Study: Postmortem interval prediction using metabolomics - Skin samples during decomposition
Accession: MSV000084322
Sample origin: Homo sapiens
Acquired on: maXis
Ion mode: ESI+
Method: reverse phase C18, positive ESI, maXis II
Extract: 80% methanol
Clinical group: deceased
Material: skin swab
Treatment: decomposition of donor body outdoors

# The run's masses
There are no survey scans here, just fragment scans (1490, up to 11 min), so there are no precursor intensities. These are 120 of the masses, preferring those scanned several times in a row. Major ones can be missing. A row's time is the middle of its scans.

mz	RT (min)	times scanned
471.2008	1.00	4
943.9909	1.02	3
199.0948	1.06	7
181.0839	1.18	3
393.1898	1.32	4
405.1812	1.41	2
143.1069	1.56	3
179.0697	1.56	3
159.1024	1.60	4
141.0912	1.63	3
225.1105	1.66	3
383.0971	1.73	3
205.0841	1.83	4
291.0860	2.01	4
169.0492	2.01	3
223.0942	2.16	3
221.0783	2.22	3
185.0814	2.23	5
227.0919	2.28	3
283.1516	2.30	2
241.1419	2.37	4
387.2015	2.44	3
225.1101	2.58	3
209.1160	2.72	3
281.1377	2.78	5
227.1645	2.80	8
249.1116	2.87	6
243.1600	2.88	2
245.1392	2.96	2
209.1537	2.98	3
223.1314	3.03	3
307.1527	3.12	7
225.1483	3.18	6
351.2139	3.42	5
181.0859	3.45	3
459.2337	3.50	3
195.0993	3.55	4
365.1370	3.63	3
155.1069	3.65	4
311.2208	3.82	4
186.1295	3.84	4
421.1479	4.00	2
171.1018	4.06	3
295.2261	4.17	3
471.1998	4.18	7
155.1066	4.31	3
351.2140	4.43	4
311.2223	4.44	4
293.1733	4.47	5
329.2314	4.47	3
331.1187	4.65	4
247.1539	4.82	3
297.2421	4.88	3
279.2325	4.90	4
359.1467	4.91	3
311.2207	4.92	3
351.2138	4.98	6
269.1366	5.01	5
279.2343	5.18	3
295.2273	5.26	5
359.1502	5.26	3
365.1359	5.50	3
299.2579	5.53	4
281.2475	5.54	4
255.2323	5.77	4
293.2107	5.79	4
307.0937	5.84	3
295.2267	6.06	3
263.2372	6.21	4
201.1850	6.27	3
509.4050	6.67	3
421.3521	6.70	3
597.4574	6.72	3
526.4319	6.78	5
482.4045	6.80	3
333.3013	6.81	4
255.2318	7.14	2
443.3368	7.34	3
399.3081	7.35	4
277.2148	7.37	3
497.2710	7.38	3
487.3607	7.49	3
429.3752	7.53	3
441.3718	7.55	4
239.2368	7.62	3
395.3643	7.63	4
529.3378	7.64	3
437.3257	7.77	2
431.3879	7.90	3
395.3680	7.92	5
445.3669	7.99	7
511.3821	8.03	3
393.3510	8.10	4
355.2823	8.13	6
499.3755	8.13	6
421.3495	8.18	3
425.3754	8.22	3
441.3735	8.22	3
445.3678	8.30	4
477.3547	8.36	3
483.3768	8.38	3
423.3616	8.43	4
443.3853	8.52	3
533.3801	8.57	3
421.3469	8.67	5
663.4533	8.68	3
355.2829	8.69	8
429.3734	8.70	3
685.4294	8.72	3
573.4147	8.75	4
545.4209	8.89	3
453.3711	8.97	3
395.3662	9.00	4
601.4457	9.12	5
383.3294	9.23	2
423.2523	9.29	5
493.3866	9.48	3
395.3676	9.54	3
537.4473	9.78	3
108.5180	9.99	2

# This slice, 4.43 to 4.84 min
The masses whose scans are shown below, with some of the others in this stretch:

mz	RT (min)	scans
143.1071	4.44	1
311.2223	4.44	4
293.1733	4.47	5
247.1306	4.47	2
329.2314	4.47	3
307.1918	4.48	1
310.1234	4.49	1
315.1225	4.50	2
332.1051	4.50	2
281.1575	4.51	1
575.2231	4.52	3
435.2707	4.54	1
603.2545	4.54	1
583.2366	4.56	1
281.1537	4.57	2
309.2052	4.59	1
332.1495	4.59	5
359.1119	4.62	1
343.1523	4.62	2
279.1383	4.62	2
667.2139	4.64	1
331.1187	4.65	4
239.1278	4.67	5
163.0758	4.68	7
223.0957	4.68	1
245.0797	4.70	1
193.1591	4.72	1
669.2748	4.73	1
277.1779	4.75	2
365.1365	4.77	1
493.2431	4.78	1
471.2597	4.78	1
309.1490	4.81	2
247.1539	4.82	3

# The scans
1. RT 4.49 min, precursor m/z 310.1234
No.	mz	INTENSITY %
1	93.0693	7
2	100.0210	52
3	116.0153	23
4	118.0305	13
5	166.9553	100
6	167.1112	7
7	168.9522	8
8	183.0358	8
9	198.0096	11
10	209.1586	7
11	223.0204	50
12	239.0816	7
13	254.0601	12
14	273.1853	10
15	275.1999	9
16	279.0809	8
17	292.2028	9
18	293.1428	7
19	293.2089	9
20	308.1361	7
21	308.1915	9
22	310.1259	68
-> Ion C12H25NO4PS+, likely [M+H]+ of C12H24NO4PS; structure open. This scan alone may not settle the call.
Fragment ions: 310.1259 C12H25NO4PS+ precursor | 279.0809 C11H20O4PS+ (loss of CH5N) | 254.0601 C8H17NO4PS+ (loss of C4H8) | 223.0204 C7H12O4PS+ (loss of C5H13N) | 166.9553 C3H4O4PS+ (loss of C9H21N) | 116.0153 C4H6NOS+ (loss of C8H19O3P) | 100.0210 C4H6NS+ | 93.0693 C7H9+

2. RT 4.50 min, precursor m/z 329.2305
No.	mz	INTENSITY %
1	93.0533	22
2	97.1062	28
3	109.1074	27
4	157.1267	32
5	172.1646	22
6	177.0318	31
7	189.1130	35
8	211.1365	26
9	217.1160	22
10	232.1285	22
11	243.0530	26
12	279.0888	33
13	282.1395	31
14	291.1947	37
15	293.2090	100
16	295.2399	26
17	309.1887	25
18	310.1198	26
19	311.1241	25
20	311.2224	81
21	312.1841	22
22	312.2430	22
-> Composition C18H33O5+; not identified further. This scan alone may not settle the call. Some main peaks are unassigned, so the spectrum may be mixed.

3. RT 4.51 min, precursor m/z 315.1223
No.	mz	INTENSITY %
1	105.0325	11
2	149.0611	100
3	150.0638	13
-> [M+H]+ of C18H18O5, probably Diethylene glycol dibenzoate, O=C(OCCOCCOC(=O)c1ccccc1)c1ccccc1. This scan alone may not settle the call.
Fragment ions: 149.0611 C9H9O2+ (loss of C9H10O3) | 105.0325 C7H5O+ benzoyl
Chance of each structure for C18H18O5 [M+H]+: Diethylene glycol dibenzoate, O=C(OCCOCCOC(=O)c1ccccc1)c1ccccc1: 0.87 | something else: 0.13

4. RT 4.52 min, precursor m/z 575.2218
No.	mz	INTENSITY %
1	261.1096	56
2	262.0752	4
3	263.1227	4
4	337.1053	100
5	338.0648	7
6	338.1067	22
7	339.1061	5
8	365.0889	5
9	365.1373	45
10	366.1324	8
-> Tentative composition C31H36NaO9+.
Fragment ions: 365.0889 C17H17O9+ | 263.1227 C13H20NaO4+

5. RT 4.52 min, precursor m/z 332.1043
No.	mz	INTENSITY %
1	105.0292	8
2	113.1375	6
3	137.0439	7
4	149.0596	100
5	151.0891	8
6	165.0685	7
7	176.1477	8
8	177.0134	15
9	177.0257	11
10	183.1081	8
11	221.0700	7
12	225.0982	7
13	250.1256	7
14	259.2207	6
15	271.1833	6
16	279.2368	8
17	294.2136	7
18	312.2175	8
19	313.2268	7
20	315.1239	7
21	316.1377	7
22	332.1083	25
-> Elutes with scan 1, and together they fit one molecule, C12H24NO4PS, as [M+H]+ there and [M+Na]+ here. So this ion is probably C12H24NNaO4PS+.

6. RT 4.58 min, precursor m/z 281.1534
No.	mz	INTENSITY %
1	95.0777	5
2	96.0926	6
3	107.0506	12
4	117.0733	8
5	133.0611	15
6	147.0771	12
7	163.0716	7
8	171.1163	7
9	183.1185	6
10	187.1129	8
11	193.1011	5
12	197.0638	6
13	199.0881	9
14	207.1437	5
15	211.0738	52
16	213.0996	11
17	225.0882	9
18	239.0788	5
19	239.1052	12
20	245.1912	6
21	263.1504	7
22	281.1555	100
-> Tentative composition C19H21O2+.
Fragment ions: 281.1555 C19H21O2+ precursor | 239.1052 C16H15O2+ (loss of C3H6) | 211.0738 C14H11O2+ (loss of C5H10) | 193.1011 C15H13+ (loss of C4H8O2) | 187.1129 C13H15O+ (loss of C6H6O) | 183.1185 C14H15+ (loss of C5H6O2) | 171.1163 C13H15+ (loss of C6H6O2) | 107.0506 C7H7O+ (loss of C12H14O)
Chance of each structure for C19H20O2 [M+H]+: 4-O-Methylhonokiol, C=CCc1ccc(O)c(-c2ccc(OC)c(CC=C)c2)c1: 0.23 | something else: 0.77

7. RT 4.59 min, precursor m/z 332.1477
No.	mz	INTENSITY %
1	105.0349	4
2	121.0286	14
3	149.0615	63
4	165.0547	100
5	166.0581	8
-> Tentative composition C18H22NO5+. This scan alone may not settle the call.
Fragment ions: 165.0547 C9H9O3+ (loss of C9H13NO2) | 149.0615 C9H9O2+ (loss of C9H13NO3) | 121.0286 C7H5O2+ | 105.0349 C7H5O+

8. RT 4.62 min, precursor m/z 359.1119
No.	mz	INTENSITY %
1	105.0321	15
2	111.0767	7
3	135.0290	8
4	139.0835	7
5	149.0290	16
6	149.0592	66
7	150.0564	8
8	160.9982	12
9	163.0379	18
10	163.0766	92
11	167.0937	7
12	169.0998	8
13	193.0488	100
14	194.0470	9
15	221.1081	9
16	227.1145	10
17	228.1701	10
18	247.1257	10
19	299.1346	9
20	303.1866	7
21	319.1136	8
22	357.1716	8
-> Tentative composition C19H19O7+.
Fragment ions: 193.0488 C10H9O4+ (loss of C9H10O3) | 169.0998 C13H13+ (loss of C6H6O7) | 163.0766 C10H11O2+ (loss of C9H8O5) | 163.0379 C9H7O3+ (loss of C10H12O4) | 149.0592 C9H9O2+ | 135.0290 C4H7O5+ | 105.0321 C7H5O+
Chance of each structure for C19H18O7 [M+H]+: O=C(OCCO)c1ccc(C(=O)OCCOC(=O)c2ccccc2)cc1: 0.13 | CCOC(=O)c1ccc(OC(=O)c2cc(OC)c3c(c2)OCCO3)cc1: 0.03 | something else: 0.84

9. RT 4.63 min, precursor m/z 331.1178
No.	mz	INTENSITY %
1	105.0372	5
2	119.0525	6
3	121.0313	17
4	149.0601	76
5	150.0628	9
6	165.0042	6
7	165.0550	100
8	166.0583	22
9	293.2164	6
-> Ion C18H19O6+, likely [M+H]+ of C18H18O6; structure open. This scan alone may not settle the call.
Fragment ions: 165.0550 C9H9O3+ (loss of C9H10O3) | 149.0601 C9H9O2+ (loss of C9H10O4)

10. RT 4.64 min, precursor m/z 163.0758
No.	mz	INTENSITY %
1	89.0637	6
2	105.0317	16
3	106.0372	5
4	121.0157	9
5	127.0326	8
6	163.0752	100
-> Composition C10H11O2+; not identified further. This scan alone may not settle the call.

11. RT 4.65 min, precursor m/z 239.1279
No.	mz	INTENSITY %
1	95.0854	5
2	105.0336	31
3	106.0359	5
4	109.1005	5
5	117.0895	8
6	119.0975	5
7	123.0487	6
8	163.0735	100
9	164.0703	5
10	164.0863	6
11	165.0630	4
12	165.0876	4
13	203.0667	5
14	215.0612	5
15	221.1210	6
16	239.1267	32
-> Composition C13H19O4+; not identified further. This scan alone may not settle the call. Some main peaks are unassigned, so the spectrum may be mixed.

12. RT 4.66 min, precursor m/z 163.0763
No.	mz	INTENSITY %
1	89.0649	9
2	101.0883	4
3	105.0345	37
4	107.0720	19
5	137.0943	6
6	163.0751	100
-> Composition C10H11O2+; not identified further. This scan alone may not settle the call.

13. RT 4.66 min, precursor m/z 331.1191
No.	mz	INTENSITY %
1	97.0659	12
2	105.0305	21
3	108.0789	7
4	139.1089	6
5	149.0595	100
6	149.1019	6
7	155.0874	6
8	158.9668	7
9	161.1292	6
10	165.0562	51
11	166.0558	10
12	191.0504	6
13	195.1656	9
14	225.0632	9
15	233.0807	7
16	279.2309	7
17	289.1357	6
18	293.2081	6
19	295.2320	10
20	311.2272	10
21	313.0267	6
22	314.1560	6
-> Ion C18H19O6+, likely [M+H]+ of C18H18O6; structure open. Class: Benzene and substituted derivatives. This scan alone may not settle the call.
Fragment ions: 233.0807 C13H13O4+ (loss of C5H6O2) | 165.0562 C9H9O3+ (loss of C9H10O3) | 149.0595 C9H9O2+ (loss of C9H10O4) | 97.0659 C6H9O+
Chance of each structure for C18H18O6 [M+H]+: O=C(OCCOCCOC(=O)c1ccc(O)cc1)c1ccccc1 (in silico): 0.07 | O=C(OCCOCCOC(=O)c1ccccc1O)c1ccccc1 (in silico): 0.04 | something else: 0.89

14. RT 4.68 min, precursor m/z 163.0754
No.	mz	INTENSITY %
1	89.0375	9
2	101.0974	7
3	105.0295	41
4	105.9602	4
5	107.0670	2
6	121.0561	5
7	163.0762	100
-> Tentative composition C10H11O2+. May be an in-source fragment.

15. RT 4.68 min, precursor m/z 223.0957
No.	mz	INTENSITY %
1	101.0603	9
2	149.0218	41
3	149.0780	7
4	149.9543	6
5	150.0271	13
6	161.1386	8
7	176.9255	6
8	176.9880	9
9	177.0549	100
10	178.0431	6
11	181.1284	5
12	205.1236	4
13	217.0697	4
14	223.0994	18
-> [M+H]+ of C12H14O4; best candidate, uncertain: Diethyl phthalate, CCOC(=O)c1ccccc1C(=O)OCC. This scan alone may not settle the call.
Fragment ions: 177.0549 C10H9O3+ (loss of C2H6O) | 149.0218 C8H5O3+ (loss of C4H10O) | 101.0603 C5H9O2+ (loss of C7H6O2)
Chance of each structure for C12H14O4 [M+H]+: Diethyl phthalate, CCOC(=O)c1ccccc1C(=O)OCC: 0.69 | 2,2-diethoxy-1-benzofuran-3-one, CCOC1(OCC)Oc2ccccc2C1=O: 0.05 | something else: 0.26

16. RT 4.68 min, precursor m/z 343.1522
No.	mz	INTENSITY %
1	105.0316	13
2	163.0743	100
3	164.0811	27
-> [M+H]+ of C20H22O5; best candidate, uncertain: Di(propylene glycol) dibenzoate, CC(COCC(C)OC(=O)c1ccccc1)OC(=O)c1ccccc1. This scan alone may not settle the call.
Fragment ions: 163.0743 C10H11O2+ (loss of C10H12O3)
Chance of each structure for C20H22O5 [M+H]+: Di(propylene glycol) dibenzoate, CC(COCC(C)OC(=O)c1ccccc1)OC(=O)c1ccccc1: 0.50 | 2-(2-benzoyloxypropoxy)propyl benzoate, CC(COC(=O)c1ccccc1)OCC(C)OC(=O)c1ccccc1: 0.04 | 3-(2-benzoyloxypropoxy)propyl benzoate, CC(COCCCOC(=O)c1ccccc1)OC(=O)c1ccccc1: 0.03 | something else: 0.43

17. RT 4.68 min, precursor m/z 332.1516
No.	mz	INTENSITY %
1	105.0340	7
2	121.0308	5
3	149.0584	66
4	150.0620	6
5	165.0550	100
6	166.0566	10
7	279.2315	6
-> Tentative composition C18H22NO5+. This scan alone may not settle the call.
Fragment ions: 165.0550 C9H9O3+ (loss of C9H13NO2) | 149.0584 C9H9O2+ (loss of C9H13NO3) | 105.0340 C7H5O+

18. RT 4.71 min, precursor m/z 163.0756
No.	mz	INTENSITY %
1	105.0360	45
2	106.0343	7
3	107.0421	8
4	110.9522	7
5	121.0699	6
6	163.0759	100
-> Composition C10H11O2+; not identified further. This scan alone may not settle the call.

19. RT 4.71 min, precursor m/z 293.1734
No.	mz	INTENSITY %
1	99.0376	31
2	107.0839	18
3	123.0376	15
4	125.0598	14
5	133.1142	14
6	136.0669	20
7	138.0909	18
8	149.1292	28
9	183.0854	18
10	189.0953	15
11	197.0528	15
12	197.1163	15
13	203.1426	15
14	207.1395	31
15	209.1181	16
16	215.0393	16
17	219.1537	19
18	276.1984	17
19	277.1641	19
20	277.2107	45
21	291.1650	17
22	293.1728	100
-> Tentative composition C17H25O4+. This scan alone may not settle the call. Some main peaks are unassigned, so the spectrum may be mixed.

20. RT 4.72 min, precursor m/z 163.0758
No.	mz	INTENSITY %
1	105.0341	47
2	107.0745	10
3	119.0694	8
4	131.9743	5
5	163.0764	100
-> Composition C10H11O2+; not identified further. This scan alone may not settle the call.
Fragment ions: 163.0764 C10H11O2+ precursor | 105.0341 C7H5O+ (loss of C3H6O)
Chance of each structure: Benzoylacetone, CC(=O)CC(=O)c1ccccc1 as [M+H]+: 0.15 | Allyl benzoate, C=CCOC(=O)c1ccccc1 as [M+H]+: 0.10 | 3-hydroxypropyl benzoate, O=C(OCCCO)c1ccccc1 as [M+H-H2O]+: 0.03 | something else: 0.72

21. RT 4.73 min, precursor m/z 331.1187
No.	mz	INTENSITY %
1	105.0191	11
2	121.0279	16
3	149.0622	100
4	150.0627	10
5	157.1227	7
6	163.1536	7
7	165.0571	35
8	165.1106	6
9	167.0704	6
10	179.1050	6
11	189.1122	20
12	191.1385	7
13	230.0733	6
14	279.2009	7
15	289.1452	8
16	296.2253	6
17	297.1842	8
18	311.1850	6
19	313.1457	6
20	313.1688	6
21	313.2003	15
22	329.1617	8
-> Tentative composition C18H19O6+. This scan alone may not settle the call. Some main peaks are unassigned, so the spectrum may be mixed.

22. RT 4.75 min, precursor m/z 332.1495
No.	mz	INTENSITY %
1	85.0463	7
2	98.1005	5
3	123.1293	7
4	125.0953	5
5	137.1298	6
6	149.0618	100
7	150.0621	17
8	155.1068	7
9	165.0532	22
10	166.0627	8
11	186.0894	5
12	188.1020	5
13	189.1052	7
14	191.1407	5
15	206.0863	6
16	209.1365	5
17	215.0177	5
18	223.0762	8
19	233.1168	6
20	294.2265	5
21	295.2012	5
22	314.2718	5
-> Tentative composition C18H22NO5+. This scan alone may not settle the call. Some main peaks are unassigned, so the spectrum may be mixed.

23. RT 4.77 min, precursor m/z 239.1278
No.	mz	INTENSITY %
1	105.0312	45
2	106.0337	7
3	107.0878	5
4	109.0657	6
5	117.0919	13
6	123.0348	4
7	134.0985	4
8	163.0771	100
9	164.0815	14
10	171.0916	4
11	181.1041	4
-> Ion C13H19O4+, likely [M+H]+ of C13H18O4; structure open. Class: Benzene and substituted derivatives. This scan alone may not settle the call.
Fragment ions: 163.0771 C10H11O2+ (loss of C3H8O2) | 117.0919 C6H13O2+ (loss of C7H6O2) | 109.0657 C7H9O+ (loss of C6H10O3)
Chance of each structure for C13H18O4 [M+H]+: 1-(2-hydroxypropoxy)propan-2-yl benzoate, CC(O)COCC(C)OC(=O)c1ccccc1: 0.17 | 1-(1-hydroxypropan-2-yloxy)propan-2-yl benzoate, CC(CO)OCC(C)OC(=O)c1ccccc1: 0.08 | 2-(2-hydroxypropoxy)propyl benzoate, CC(O)COC(C)COC(=O)c1ccccc1: 0.08 | 3-(3-hydroxypropoxy)propyl benzoate, O=C(OCCCOCCCO)c1ccccc1: 0.05 | 2-(1-hydroxypropan-2-yloxy)propyl benzoate, CC(CO)OC(C)COC(=O)c1ccccc1: 0.04 | something else: 0.58

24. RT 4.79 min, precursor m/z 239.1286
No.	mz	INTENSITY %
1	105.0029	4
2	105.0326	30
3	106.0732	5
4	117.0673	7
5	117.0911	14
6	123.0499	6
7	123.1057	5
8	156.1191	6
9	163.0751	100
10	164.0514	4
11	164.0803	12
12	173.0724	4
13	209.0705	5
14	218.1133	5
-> Ion C13H19O4+, likely [M+H]+ of C13H18O4; structure open. Class: Benzene and substituted derivatives. This scan alone may not settle the call.
Fragment ions: 163.0751 C10H11O2+ (loss of C3H8O2) | 117.0911 C6H13O2+ (loss of C7H6O2) | 105.0326 C7H5O+ (loss of C6H14O3)

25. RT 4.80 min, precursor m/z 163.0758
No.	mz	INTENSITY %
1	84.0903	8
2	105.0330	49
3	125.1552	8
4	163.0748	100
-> Tentative composition C10H11O2+.
Fragment ions: 163.0748 C10H11O2+ precursor | 105.0330 C7H5O+ (loss of C3H6O)
Chance of each structure for C10H10O2 [M+H]+: 1-(7-methoxycyclohepta-1,3,4,6-tetraen-1-yl)ethanone, COC1=CC=C=CC=C1C(C)=O: 0.18 | Allyl benzoate, C=CCOC(=O)c1ccccc1: 0.10 | Benzoylacetone, CC(=O)CC(=O)c1ccccc1: 0.07 | something else: 0.65

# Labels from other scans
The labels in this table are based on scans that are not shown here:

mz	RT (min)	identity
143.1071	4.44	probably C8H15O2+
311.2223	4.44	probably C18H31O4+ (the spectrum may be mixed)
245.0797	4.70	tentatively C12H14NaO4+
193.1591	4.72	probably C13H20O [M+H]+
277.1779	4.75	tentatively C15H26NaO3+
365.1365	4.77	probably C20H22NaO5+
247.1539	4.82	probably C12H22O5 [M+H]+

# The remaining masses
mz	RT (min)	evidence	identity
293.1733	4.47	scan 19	tentatively C17H25O4+ (the spectrum may be mixed)
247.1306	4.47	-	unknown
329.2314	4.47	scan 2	probably C18H33O5+ (the spectrum may be mixed)
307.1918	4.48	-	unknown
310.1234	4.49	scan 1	probably C12H24NO4PS [M+H]+
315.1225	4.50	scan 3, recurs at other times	likely Diethylene glycol dibenzoate, C18H18O5 [M+H]+, usually a lab contaminant (perhaps background, or a peak's tail)
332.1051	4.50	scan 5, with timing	probably [M+Na]+ of the molecule that gives 310.1234 (C12H24NO4PS)
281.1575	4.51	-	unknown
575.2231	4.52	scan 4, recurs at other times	tentatively C31H36NaO9+ (perhaps background, or a peak's tail)
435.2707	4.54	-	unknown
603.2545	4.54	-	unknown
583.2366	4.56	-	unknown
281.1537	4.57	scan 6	tentatively C19H21O2+
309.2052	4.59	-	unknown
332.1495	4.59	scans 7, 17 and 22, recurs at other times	tentatively C18H22NO5+ (perhaps background, or a peak's tail)
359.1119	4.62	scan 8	tentatively C19H19O7+
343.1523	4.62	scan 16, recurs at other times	tentatively Di(propylene glycol) dibenzoate, C20H22O5 [M+H]+, usually a lab contaminant (perhaps background, or a peak's tail)
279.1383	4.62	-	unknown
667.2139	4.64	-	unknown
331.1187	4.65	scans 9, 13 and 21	probably C18H18O6 [M+H]+
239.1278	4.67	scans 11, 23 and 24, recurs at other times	probably C13H18O4 [M+H]+ (perhaps background, or a peak's tail)
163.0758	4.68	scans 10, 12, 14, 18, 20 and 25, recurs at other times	probably C10H11O2+ (perhaps background, or a peak's tail)
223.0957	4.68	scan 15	tentatively Diethyl phthalate, C12H14O4 [M+H]+, usually a lab contaminant
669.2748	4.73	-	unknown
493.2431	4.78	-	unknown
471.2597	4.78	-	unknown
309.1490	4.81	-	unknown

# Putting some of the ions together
- At 4.49 min, 2 masses probably come from one molecule, C12H24NO4PS: 310.1234 [M+H]+ and 332.1051 [M+Na]+.